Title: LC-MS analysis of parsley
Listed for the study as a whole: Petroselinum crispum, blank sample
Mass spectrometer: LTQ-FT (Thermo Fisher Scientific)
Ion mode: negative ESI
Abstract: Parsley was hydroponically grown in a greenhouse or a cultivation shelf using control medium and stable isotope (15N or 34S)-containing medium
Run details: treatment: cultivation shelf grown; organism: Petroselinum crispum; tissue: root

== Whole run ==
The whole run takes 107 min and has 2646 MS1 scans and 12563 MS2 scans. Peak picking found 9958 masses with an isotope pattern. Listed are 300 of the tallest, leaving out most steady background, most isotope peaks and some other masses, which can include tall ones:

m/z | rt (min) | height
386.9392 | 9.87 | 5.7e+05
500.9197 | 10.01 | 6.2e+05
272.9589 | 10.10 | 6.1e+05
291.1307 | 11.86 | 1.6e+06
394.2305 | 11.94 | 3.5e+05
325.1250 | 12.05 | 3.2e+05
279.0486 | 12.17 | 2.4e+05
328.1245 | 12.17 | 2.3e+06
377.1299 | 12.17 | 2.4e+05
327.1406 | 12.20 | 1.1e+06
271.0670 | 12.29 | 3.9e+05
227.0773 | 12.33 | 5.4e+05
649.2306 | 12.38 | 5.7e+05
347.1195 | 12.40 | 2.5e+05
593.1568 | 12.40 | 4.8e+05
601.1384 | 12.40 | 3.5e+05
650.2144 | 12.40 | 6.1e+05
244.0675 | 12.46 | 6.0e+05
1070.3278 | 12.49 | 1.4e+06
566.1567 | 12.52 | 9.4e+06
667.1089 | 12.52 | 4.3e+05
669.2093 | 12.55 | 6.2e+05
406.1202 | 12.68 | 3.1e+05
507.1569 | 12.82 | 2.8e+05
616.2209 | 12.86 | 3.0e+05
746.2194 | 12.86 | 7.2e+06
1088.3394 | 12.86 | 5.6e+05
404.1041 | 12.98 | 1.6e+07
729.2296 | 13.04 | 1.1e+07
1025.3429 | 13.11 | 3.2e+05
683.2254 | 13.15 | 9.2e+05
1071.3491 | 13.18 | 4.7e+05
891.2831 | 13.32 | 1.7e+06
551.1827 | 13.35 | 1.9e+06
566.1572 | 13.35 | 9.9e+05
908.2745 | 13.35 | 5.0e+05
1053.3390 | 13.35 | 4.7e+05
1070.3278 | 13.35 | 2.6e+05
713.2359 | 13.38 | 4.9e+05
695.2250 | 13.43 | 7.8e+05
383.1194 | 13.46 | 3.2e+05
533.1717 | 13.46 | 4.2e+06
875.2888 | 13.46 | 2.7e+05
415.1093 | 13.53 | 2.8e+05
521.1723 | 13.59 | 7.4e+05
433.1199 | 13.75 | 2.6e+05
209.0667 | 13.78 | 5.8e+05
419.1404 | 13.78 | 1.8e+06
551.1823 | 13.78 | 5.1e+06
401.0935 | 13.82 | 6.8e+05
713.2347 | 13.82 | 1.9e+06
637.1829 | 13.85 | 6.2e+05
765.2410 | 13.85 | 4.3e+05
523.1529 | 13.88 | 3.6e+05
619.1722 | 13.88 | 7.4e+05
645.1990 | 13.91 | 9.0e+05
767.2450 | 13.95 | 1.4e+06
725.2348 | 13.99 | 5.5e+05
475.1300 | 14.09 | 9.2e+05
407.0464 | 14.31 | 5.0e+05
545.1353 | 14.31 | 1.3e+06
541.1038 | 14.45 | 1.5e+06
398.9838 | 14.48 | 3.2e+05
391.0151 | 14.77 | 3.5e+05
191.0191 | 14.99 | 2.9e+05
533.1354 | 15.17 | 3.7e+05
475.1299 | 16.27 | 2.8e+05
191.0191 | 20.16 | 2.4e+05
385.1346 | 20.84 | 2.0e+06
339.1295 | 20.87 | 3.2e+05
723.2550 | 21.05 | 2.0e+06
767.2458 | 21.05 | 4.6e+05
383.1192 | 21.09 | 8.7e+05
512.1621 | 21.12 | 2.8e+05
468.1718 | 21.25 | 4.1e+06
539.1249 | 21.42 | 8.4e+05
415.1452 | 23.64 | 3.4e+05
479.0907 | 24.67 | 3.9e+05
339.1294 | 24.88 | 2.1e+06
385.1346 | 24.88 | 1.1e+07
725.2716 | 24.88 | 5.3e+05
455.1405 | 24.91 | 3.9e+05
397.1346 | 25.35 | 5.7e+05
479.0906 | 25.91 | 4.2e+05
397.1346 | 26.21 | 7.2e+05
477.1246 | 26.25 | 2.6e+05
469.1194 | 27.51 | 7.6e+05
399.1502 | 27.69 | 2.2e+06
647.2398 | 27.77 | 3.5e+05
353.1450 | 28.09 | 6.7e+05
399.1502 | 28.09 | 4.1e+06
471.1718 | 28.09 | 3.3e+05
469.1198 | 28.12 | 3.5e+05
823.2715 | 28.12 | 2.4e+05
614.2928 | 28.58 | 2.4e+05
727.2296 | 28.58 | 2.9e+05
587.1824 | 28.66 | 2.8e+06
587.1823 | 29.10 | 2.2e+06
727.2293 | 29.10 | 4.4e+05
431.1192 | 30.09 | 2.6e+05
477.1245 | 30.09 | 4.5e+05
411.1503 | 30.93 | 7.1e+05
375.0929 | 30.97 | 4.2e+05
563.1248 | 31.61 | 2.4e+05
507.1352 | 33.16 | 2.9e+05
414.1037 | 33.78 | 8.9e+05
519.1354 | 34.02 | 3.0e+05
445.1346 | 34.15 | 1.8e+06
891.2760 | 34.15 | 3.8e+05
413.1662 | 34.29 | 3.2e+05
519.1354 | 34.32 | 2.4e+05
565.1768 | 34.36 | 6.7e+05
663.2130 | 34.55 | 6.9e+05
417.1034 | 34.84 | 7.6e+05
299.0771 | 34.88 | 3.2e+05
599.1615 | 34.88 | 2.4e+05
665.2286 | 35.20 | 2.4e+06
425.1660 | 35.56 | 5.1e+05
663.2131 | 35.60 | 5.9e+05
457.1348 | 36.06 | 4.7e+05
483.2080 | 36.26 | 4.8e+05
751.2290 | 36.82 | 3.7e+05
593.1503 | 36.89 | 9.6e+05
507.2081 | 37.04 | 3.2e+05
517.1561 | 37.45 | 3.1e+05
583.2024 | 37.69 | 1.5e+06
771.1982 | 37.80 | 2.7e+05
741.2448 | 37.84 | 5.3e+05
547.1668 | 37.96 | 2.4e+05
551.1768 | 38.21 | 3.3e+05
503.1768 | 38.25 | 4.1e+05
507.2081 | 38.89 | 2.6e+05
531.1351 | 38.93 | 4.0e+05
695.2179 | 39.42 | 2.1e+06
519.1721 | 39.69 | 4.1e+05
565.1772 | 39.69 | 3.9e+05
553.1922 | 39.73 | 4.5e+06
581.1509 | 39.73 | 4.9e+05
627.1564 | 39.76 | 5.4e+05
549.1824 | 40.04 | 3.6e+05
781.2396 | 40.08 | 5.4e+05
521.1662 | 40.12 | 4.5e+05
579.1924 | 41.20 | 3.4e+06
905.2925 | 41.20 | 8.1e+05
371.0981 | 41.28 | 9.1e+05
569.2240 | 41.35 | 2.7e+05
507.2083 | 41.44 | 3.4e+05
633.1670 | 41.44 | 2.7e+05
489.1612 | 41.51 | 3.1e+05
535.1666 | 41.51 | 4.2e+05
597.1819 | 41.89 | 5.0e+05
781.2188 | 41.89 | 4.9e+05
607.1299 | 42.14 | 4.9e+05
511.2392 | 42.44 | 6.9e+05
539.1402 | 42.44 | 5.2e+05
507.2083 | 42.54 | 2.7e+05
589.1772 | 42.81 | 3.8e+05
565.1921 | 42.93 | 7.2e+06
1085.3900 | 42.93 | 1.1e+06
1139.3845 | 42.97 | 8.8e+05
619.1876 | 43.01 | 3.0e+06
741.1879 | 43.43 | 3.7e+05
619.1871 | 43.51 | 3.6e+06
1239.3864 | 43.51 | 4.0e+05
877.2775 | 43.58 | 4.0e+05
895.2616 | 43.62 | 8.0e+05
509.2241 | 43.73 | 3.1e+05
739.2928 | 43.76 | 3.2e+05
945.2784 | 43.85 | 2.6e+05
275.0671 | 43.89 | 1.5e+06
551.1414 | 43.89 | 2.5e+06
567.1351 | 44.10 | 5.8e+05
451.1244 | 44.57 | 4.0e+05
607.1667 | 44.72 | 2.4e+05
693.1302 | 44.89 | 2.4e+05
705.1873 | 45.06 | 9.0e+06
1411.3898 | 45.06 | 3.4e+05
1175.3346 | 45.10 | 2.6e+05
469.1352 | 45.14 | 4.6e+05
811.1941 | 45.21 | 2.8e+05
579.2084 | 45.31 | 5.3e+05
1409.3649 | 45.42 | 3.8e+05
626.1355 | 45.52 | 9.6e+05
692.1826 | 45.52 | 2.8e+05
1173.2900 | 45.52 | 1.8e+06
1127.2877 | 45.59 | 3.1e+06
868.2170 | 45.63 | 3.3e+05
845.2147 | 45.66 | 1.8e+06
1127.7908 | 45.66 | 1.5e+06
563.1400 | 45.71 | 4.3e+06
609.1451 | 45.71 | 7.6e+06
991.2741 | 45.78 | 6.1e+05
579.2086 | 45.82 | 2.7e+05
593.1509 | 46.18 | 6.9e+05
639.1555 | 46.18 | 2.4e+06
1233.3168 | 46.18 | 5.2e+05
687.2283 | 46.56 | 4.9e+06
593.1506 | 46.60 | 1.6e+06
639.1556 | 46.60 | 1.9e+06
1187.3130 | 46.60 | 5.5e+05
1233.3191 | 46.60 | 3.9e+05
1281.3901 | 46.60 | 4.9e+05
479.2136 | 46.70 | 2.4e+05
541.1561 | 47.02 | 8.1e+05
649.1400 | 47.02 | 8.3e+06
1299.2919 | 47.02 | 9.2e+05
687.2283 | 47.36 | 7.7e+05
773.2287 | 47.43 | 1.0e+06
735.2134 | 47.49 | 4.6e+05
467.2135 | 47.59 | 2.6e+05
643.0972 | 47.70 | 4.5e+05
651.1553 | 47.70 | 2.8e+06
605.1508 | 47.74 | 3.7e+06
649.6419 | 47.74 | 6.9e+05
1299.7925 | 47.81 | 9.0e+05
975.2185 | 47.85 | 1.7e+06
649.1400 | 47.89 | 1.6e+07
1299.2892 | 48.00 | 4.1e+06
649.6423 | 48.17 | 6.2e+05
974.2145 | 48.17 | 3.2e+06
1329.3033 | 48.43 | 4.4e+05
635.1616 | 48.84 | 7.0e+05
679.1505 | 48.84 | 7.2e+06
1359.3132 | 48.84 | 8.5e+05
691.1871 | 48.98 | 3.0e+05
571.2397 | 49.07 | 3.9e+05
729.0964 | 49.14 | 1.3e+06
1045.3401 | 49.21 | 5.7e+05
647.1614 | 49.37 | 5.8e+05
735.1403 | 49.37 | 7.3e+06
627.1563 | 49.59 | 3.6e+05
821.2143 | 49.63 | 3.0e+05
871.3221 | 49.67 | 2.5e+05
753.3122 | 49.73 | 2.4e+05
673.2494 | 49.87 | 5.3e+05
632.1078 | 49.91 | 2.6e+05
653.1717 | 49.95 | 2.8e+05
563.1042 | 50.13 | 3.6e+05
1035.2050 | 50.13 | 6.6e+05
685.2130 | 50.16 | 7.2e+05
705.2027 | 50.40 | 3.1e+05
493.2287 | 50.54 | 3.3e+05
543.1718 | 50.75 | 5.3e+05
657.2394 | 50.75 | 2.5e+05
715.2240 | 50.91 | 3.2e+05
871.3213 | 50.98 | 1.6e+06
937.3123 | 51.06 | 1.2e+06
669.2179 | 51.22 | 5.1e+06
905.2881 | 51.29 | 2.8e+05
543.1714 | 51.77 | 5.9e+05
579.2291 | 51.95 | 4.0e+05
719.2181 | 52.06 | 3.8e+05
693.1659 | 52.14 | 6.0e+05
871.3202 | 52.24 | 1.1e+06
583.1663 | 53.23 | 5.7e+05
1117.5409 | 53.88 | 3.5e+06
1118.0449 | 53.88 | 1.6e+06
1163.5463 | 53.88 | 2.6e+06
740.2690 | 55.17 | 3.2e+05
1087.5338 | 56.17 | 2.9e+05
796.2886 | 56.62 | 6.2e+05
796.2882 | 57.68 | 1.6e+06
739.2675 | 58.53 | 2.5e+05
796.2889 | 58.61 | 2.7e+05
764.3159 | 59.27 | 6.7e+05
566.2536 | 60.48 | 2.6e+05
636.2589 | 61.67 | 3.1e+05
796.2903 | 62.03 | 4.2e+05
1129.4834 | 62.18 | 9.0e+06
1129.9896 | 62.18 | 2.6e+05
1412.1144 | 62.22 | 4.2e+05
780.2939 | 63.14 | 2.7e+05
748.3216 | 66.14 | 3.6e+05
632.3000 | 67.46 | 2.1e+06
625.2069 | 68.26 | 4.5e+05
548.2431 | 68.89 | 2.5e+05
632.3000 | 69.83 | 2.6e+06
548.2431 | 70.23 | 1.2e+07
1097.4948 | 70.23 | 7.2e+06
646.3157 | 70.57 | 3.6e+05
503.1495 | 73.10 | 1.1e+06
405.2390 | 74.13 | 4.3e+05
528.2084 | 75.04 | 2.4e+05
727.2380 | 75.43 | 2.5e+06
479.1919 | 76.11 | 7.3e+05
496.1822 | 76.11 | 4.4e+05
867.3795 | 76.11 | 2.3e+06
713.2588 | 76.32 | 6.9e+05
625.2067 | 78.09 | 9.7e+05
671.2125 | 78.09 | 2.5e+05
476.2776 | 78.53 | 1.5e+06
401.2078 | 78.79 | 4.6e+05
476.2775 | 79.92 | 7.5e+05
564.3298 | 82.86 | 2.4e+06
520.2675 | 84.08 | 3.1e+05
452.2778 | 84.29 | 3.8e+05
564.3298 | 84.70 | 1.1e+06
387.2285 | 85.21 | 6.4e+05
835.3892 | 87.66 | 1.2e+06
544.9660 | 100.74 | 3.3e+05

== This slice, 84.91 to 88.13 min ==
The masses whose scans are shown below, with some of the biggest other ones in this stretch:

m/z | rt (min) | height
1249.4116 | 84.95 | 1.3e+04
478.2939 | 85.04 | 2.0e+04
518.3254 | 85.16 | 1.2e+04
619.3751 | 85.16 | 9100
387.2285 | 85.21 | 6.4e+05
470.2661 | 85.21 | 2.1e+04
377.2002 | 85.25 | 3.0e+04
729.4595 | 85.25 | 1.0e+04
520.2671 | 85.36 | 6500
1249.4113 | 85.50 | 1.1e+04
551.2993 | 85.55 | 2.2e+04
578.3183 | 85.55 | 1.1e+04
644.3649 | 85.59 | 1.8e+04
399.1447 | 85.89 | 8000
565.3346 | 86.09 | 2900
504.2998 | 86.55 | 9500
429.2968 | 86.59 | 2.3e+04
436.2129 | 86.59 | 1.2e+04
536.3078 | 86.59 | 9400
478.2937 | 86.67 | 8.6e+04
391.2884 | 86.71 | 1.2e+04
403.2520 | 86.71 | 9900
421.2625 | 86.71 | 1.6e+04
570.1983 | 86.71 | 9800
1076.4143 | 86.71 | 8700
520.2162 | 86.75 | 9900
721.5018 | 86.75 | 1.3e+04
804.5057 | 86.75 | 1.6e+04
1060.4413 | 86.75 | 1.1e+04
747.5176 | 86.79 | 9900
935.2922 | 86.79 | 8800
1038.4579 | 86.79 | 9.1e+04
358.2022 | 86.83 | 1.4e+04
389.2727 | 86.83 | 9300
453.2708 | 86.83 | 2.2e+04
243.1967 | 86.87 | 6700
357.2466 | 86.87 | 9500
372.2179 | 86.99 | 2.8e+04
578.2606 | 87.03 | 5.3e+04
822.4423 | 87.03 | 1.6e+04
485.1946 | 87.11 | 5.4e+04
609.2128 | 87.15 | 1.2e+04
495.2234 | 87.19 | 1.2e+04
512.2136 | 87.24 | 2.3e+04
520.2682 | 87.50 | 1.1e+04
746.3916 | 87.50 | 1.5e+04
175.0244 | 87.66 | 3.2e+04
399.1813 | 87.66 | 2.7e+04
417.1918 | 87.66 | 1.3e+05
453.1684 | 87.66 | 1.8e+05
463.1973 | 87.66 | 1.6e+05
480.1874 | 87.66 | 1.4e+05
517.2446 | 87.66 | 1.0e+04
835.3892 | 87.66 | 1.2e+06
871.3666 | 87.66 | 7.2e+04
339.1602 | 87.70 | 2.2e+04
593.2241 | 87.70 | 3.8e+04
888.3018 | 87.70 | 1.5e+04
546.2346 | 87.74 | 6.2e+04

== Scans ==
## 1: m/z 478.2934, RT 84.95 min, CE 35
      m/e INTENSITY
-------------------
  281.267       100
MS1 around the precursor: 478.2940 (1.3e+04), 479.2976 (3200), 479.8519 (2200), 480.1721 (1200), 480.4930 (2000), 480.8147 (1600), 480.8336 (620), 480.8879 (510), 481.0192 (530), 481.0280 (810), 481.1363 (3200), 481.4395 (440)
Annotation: Ion formula probably C23H45NO7P-. A better scan would help confirm this.

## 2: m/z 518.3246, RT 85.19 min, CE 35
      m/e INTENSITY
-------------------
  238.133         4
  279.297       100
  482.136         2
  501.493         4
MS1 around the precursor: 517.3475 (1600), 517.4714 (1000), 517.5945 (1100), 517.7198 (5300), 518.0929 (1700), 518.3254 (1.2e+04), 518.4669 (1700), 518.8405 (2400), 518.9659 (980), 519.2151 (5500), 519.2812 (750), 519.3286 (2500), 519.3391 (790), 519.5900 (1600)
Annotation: Ion formula probably C26H49NO7P-. Another ion of the same compound would help confirm this. Much of the strong signal is not assigned to this ion. The spectrum may be mixed.

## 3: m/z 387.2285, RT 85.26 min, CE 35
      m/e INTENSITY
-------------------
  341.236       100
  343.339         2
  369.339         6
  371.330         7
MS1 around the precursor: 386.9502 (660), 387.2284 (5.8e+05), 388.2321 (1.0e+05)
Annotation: Formula candidates: C22H31N2O4- 0.50. Top candidate: [M-H]- of C22H32N2O4.

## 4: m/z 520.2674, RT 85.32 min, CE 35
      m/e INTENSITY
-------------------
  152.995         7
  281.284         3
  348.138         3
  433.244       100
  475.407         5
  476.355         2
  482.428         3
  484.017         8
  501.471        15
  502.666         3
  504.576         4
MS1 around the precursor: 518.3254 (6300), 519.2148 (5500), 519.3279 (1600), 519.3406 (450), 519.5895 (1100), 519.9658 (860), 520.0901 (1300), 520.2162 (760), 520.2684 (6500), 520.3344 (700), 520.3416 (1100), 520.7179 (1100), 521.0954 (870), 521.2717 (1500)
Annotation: Ion formula probably C24H43NO9P-. The spectrum may be mixed.

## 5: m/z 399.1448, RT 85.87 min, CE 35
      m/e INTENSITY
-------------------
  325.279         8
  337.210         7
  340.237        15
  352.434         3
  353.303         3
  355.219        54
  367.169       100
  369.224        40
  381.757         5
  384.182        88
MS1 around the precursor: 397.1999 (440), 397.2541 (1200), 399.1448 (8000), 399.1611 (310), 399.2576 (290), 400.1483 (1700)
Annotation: Ion formula probably C22H23O7-. A better scan would help confirm this. Much of the strong signal is not assigned to this ion.

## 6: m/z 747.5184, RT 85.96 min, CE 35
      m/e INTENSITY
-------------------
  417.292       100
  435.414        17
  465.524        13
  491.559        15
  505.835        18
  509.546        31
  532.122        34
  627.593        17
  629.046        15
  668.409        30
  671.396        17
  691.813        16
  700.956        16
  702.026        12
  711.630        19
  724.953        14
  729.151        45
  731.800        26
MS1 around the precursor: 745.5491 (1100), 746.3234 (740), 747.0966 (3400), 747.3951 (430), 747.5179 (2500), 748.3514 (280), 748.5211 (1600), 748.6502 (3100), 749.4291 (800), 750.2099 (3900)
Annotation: Ion formula probably C40H76O10P-. Much of the strong signal is not assigned to this ion. The spectrum may be mixed.

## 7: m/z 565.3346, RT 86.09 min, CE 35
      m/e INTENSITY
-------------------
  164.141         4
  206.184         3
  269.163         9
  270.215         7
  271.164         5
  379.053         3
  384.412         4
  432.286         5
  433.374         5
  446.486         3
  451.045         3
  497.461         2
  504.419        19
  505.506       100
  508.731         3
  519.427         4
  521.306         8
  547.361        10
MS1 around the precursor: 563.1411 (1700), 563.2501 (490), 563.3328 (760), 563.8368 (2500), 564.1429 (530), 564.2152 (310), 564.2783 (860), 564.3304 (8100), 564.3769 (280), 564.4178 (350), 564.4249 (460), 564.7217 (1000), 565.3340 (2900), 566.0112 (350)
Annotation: Ion formula probably C27H51NO9P-. What was isolated is the M+1 isotope of that ion.

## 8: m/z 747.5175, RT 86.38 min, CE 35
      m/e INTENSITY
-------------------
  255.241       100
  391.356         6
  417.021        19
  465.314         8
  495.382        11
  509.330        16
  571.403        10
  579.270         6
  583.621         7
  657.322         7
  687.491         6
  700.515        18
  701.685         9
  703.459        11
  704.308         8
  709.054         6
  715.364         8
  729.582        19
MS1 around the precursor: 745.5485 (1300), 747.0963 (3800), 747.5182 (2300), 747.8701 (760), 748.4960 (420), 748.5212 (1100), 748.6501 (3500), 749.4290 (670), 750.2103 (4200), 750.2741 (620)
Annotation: Ion formula probably C40H76O10P-. Much of the strong signal is not assigned to this ion. The spectrum may be mixed.

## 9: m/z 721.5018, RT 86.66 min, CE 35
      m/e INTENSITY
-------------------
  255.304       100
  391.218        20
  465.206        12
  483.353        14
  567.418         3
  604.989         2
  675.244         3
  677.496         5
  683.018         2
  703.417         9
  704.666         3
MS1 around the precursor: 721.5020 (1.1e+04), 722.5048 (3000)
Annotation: Ion formula probably C38H74O10P-.

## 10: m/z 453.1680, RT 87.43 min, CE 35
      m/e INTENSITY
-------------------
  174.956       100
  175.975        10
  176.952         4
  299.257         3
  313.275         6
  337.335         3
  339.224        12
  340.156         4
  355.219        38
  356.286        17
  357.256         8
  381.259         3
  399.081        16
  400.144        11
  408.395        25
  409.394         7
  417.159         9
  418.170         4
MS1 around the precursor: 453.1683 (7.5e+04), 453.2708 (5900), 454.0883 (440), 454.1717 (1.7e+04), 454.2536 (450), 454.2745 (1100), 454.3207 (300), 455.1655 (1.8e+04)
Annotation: Ion formula probably C23H30ClO7-. Another ion of the same compound would help confirm this. Much of the strong signal is not assigned to this ion.

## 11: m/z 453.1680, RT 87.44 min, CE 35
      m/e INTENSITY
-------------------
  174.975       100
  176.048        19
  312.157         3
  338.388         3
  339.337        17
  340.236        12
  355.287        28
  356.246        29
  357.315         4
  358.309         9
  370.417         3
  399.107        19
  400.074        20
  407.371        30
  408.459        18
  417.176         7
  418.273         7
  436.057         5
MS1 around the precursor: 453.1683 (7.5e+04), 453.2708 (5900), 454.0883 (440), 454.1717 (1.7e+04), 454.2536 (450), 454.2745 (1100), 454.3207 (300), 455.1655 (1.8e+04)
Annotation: Ion formula probably C23H30ClO7-. Another ion of the same compound would help confirm this. Much of the strong signal is not assigned to this ion.

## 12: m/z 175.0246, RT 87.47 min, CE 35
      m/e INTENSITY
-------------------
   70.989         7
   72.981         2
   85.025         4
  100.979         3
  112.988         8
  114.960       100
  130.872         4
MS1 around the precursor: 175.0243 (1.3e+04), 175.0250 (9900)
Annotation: Ion formula probably C6H7O6-. A better scan would help confirm this. Much of the strong signal is not assigned to this ion.

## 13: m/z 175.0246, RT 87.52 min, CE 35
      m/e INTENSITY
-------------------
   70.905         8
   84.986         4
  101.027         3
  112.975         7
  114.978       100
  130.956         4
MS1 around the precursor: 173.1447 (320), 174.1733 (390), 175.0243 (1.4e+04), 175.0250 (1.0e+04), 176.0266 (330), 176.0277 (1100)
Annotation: Ion formula probably C6H7O6-. Much of the strong signal is not assigned to this ion.

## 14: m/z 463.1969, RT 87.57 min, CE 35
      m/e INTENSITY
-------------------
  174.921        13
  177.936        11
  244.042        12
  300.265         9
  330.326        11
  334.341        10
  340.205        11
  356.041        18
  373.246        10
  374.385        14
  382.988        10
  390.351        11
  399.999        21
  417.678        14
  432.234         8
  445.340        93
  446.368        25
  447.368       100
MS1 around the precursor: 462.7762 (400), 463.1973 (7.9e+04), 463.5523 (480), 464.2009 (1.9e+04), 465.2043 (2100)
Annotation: Elutes with scan 10, and together they fit one molecule, C23H30O7, as [M+Cl]- there and [M+HCOO]- here. The ion is then C24H31O9-.

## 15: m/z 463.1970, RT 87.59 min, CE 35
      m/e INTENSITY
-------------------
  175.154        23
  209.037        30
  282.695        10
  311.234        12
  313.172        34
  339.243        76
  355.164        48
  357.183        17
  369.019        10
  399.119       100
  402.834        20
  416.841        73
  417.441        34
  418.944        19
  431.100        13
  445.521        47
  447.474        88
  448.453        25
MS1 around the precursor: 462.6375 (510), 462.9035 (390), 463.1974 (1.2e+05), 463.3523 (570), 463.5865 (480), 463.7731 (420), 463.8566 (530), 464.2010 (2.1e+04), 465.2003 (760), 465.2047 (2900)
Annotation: Appears at about the same time as scan 10, and together they fit one molecule, C23H30O7, as [M+Cl]- there and [M+HCOO]- here. That would make the ion C24H31O9-.

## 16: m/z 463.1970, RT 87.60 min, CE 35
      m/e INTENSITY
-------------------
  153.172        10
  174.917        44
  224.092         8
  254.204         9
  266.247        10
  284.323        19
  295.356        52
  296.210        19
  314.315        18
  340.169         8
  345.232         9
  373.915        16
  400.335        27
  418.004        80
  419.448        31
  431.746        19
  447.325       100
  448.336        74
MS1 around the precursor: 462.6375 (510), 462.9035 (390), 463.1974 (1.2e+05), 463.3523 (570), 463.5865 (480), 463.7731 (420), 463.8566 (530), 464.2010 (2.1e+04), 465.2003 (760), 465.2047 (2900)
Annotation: Comes out with scan 10, and the two masses fit one molecule, C23H30O7, as [M+Cl]- there and [M+HCOO]- here. So this ion is probably C24H31O9-.

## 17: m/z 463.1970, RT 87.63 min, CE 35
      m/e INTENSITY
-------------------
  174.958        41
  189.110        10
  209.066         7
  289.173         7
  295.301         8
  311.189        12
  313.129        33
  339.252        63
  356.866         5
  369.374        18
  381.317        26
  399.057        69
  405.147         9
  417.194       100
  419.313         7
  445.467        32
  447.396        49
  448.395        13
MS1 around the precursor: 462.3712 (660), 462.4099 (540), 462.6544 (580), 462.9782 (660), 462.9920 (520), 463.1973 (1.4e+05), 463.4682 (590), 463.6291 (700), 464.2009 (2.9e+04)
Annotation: This mass peaks at the same time as that of scan 10, and the two masses fit one molecule, C23H30O7, as [M+Cl]- there and [M+HCOO]- here. The ion is then C24H31O9-.

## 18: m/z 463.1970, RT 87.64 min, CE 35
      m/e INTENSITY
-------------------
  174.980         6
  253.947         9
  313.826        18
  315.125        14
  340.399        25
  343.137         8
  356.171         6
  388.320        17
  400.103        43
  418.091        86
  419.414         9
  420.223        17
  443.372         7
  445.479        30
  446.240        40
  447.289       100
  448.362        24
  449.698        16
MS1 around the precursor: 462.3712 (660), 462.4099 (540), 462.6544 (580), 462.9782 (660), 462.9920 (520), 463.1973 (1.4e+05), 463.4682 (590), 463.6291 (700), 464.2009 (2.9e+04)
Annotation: This mass peaks at the same time as that of scan 10, and together they fit one molecule, C23H30O7, as [M+Cl]- there and [M+HCOO]- here. The ion is then C24H31O9-.

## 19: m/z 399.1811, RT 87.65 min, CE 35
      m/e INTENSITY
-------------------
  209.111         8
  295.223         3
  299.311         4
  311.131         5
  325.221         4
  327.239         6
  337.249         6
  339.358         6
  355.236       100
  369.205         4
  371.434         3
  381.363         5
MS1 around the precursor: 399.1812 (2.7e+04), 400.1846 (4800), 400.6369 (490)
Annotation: The ion is C23H27O6-. Another ion of the same compound would help confirm this. Much of the strong signal is not assigned to this ion.

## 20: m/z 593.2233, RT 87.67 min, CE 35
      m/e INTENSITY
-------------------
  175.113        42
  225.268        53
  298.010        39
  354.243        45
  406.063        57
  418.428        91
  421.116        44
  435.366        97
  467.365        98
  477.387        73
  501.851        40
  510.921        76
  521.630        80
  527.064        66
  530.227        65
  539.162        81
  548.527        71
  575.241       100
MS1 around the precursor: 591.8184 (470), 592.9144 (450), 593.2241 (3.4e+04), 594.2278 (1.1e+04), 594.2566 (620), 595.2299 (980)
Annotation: Ion formula probably C29H37O13-. Much of the strong signal is not assigned to this ion.

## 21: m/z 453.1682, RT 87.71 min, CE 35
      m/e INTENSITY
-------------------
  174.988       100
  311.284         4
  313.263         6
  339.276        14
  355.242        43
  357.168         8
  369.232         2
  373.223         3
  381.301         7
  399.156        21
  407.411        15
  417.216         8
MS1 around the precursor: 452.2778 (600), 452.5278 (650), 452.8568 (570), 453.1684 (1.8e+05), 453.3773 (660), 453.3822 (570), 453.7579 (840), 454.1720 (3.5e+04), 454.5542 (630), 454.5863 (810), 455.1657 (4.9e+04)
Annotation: The ion is C23H30ClO7-. Another ion of the same compound would help confirm this. Estimated probability 0.92.
Assigned peaks: 174.988 C5H3O7-; 399.156 C20H28ClO6- (loss of C3H2O)

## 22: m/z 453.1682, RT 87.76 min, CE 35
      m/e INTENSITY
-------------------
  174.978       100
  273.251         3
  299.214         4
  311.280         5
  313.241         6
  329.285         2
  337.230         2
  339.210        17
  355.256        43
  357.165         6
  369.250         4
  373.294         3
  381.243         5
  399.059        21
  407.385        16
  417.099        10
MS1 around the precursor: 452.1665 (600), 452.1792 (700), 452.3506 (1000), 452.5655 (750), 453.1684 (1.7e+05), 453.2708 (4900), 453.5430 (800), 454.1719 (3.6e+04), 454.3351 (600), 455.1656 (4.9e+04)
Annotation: Ion formula probably C23H30ClO7-. Another ion of the same compound would help confirm this. Much of the strong signal is not assigned to this ion.

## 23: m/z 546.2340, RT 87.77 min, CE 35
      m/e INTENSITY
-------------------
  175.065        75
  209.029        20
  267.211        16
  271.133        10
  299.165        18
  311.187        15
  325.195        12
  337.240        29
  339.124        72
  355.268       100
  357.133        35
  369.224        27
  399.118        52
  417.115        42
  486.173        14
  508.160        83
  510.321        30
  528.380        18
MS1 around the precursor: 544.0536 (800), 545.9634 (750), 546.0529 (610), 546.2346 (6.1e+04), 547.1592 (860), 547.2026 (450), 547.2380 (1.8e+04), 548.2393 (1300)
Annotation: Ion formula probably C28H36NO10-. Estimated probability 0.54.
Assigned peaks: 175.065 C10H9NO2-•; 267.211 C20H27-; 271.133 C17H19O3-; 299.165 C19H23O3-; 311.187 C17H27O5-; 337.240 C23H31NO-•; 339.124 C20H19O5-; 357.133 C20H21O6-; 369.224 C27H29O-; 399.118 C17H21NO10-•

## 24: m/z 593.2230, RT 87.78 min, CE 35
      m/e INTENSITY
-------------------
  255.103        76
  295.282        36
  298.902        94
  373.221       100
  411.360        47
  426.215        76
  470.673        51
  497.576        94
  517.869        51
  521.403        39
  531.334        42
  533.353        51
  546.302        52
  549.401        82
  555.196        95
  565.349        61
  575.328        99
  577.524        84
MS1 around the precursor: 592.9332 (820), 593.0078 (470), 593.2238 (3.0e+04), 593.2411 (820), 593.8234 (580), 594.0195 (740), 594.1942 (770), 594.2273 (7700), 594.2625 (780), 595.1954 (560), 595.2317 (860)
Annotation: Ion formula probably C29H37O13-. Much of the strong signal is not assigned to this ion.

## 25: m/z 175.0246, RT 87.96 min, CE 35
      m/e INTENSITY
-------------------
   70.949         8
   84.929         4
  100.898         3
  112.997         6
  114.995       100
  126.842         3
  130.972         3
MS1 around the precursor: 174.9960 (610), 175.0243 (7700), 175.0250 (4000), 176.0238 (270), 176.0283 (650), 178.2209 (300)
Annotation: The ion is C6H7O6-. A better scan would help confirm this. Much of the strong signal is not assigned to this ion.

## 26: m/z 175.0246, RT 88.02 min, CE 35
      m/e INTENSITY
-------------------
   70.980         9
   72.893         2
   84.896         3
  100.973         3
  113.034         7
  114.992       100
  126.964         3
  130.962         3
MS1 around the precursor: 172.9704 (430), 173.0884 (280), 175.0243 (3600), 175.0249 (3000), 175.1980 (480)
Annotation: Ion formula probably C6H7O6-. Much of the strong signal is not assigned to this ion. The spectrum may be mixed.

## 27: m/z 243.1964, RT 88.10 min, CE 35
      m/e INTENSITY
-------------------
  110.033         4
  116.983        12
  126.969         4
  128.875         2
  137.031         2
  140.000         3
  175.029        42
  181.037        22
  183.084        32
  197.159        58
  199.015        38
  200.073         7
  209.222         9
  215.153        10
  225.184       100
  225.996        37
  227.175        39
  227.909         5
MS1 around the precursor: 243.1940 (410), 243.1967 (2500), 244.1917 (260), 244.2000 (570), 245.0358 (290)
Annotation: Ion formula probably C14H27O3-. Much of the strong signal is not assigned to this ion.

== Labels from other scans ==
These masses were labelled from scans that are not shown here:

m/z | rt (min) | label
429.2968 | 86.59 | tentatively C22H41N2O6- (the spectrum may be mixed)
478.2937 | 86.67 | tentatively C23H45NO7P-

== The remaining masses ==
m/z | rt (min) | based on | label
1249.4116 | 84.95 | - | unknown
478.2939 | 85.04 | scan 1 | tentatively C23H45NO7P-
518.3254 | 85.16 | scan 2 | tentatively C26H49NO7P- (the spectrum may be mixed)
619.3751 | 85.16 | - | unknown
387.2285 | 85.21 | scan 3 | unknown
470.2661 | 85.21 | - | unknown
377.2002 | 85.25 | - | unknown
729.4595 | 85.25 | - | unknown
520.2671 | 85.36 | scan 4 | tentatively C24H43NO9P- (the spectrum may be mixed)
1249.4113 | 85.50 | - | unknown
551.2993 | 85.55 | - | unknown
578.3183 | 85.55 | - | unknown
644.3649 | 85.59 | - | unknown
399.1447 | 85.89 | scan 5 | tentatively C22H23O7- (the spectrum may be mixed)
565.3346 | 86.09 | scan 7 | perhaps an isotope peak of C27H51NO9P-
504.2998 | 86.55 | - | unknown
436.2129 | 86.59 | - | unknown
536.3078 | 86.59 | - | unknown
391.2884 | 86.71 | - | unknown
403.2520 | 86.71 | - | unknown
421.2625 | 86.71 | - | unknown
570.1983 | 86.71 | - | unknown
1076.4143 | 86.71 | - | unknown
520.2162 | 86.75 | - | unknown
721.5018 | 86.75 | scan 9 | tentatively C38H74O10P-
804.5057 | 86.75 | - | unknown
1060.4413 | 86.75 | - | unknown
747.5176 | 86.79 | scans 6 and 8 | tentatively C40H76O10P- (the spectrum may be mixed)
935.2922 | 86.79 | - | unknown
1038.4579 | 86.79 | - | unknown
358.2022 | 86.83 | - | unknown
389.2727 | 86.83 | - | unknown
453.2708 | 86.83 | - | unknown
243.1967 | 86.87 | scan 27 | tentatively C14H27O3- (the spectrum may be mixed)
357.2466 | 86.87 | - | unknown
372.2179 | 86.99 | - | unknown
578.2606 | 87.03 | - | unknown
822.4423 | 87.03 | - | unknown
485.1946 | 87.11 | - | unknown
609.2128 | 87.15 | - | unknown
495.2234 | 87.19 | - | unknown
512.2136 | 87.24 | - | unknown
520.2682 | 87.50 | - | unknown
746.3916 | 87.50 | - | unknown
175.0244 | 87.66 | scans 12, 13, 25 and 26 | tentatively C6H7O6- (the spectrum may be mixed)
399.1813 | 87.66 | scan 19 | probably C23H27O6- (the spectrum may be mixed)
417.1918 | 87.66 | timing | probably [M-H]- of the molecule that gives 453.1684 (tentatively C23H30O7)
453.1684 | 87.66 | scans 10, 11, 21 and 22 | tentatively C23H30ClO7- (the spectrum may be mixed), which with 417.1918, 463.1973 and 480.1874 fits [M+Cl]- of C23H30O7
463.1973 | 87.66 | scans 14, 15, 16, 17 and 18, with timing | probably [M+HCOO]- of the molecule that gives 453.1684 (tentatively C23H30O7)
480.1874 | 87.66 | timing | probably [M+NO3]- of the molecule that gives 453.1684 (tentatively C23H30O7)
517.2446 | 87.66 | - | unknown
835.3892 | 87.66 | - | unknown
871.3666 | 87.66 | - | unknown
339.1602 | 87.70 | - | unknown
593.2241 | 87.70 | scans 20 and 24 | tentatively C29H37O13- (the spectrum may be mixed)
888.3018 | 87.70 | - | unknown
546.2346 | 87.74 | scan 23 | tentatively C28H36NO10-

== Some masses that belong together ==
- At 87.66 min, 4 masses probably come from one molecule, C23H30O7: 453.1684 [M+Cl]-, 417.1918 [M-H]-, 463.1973 [M+HCOO]- and 480.1874 [M+NO3]-.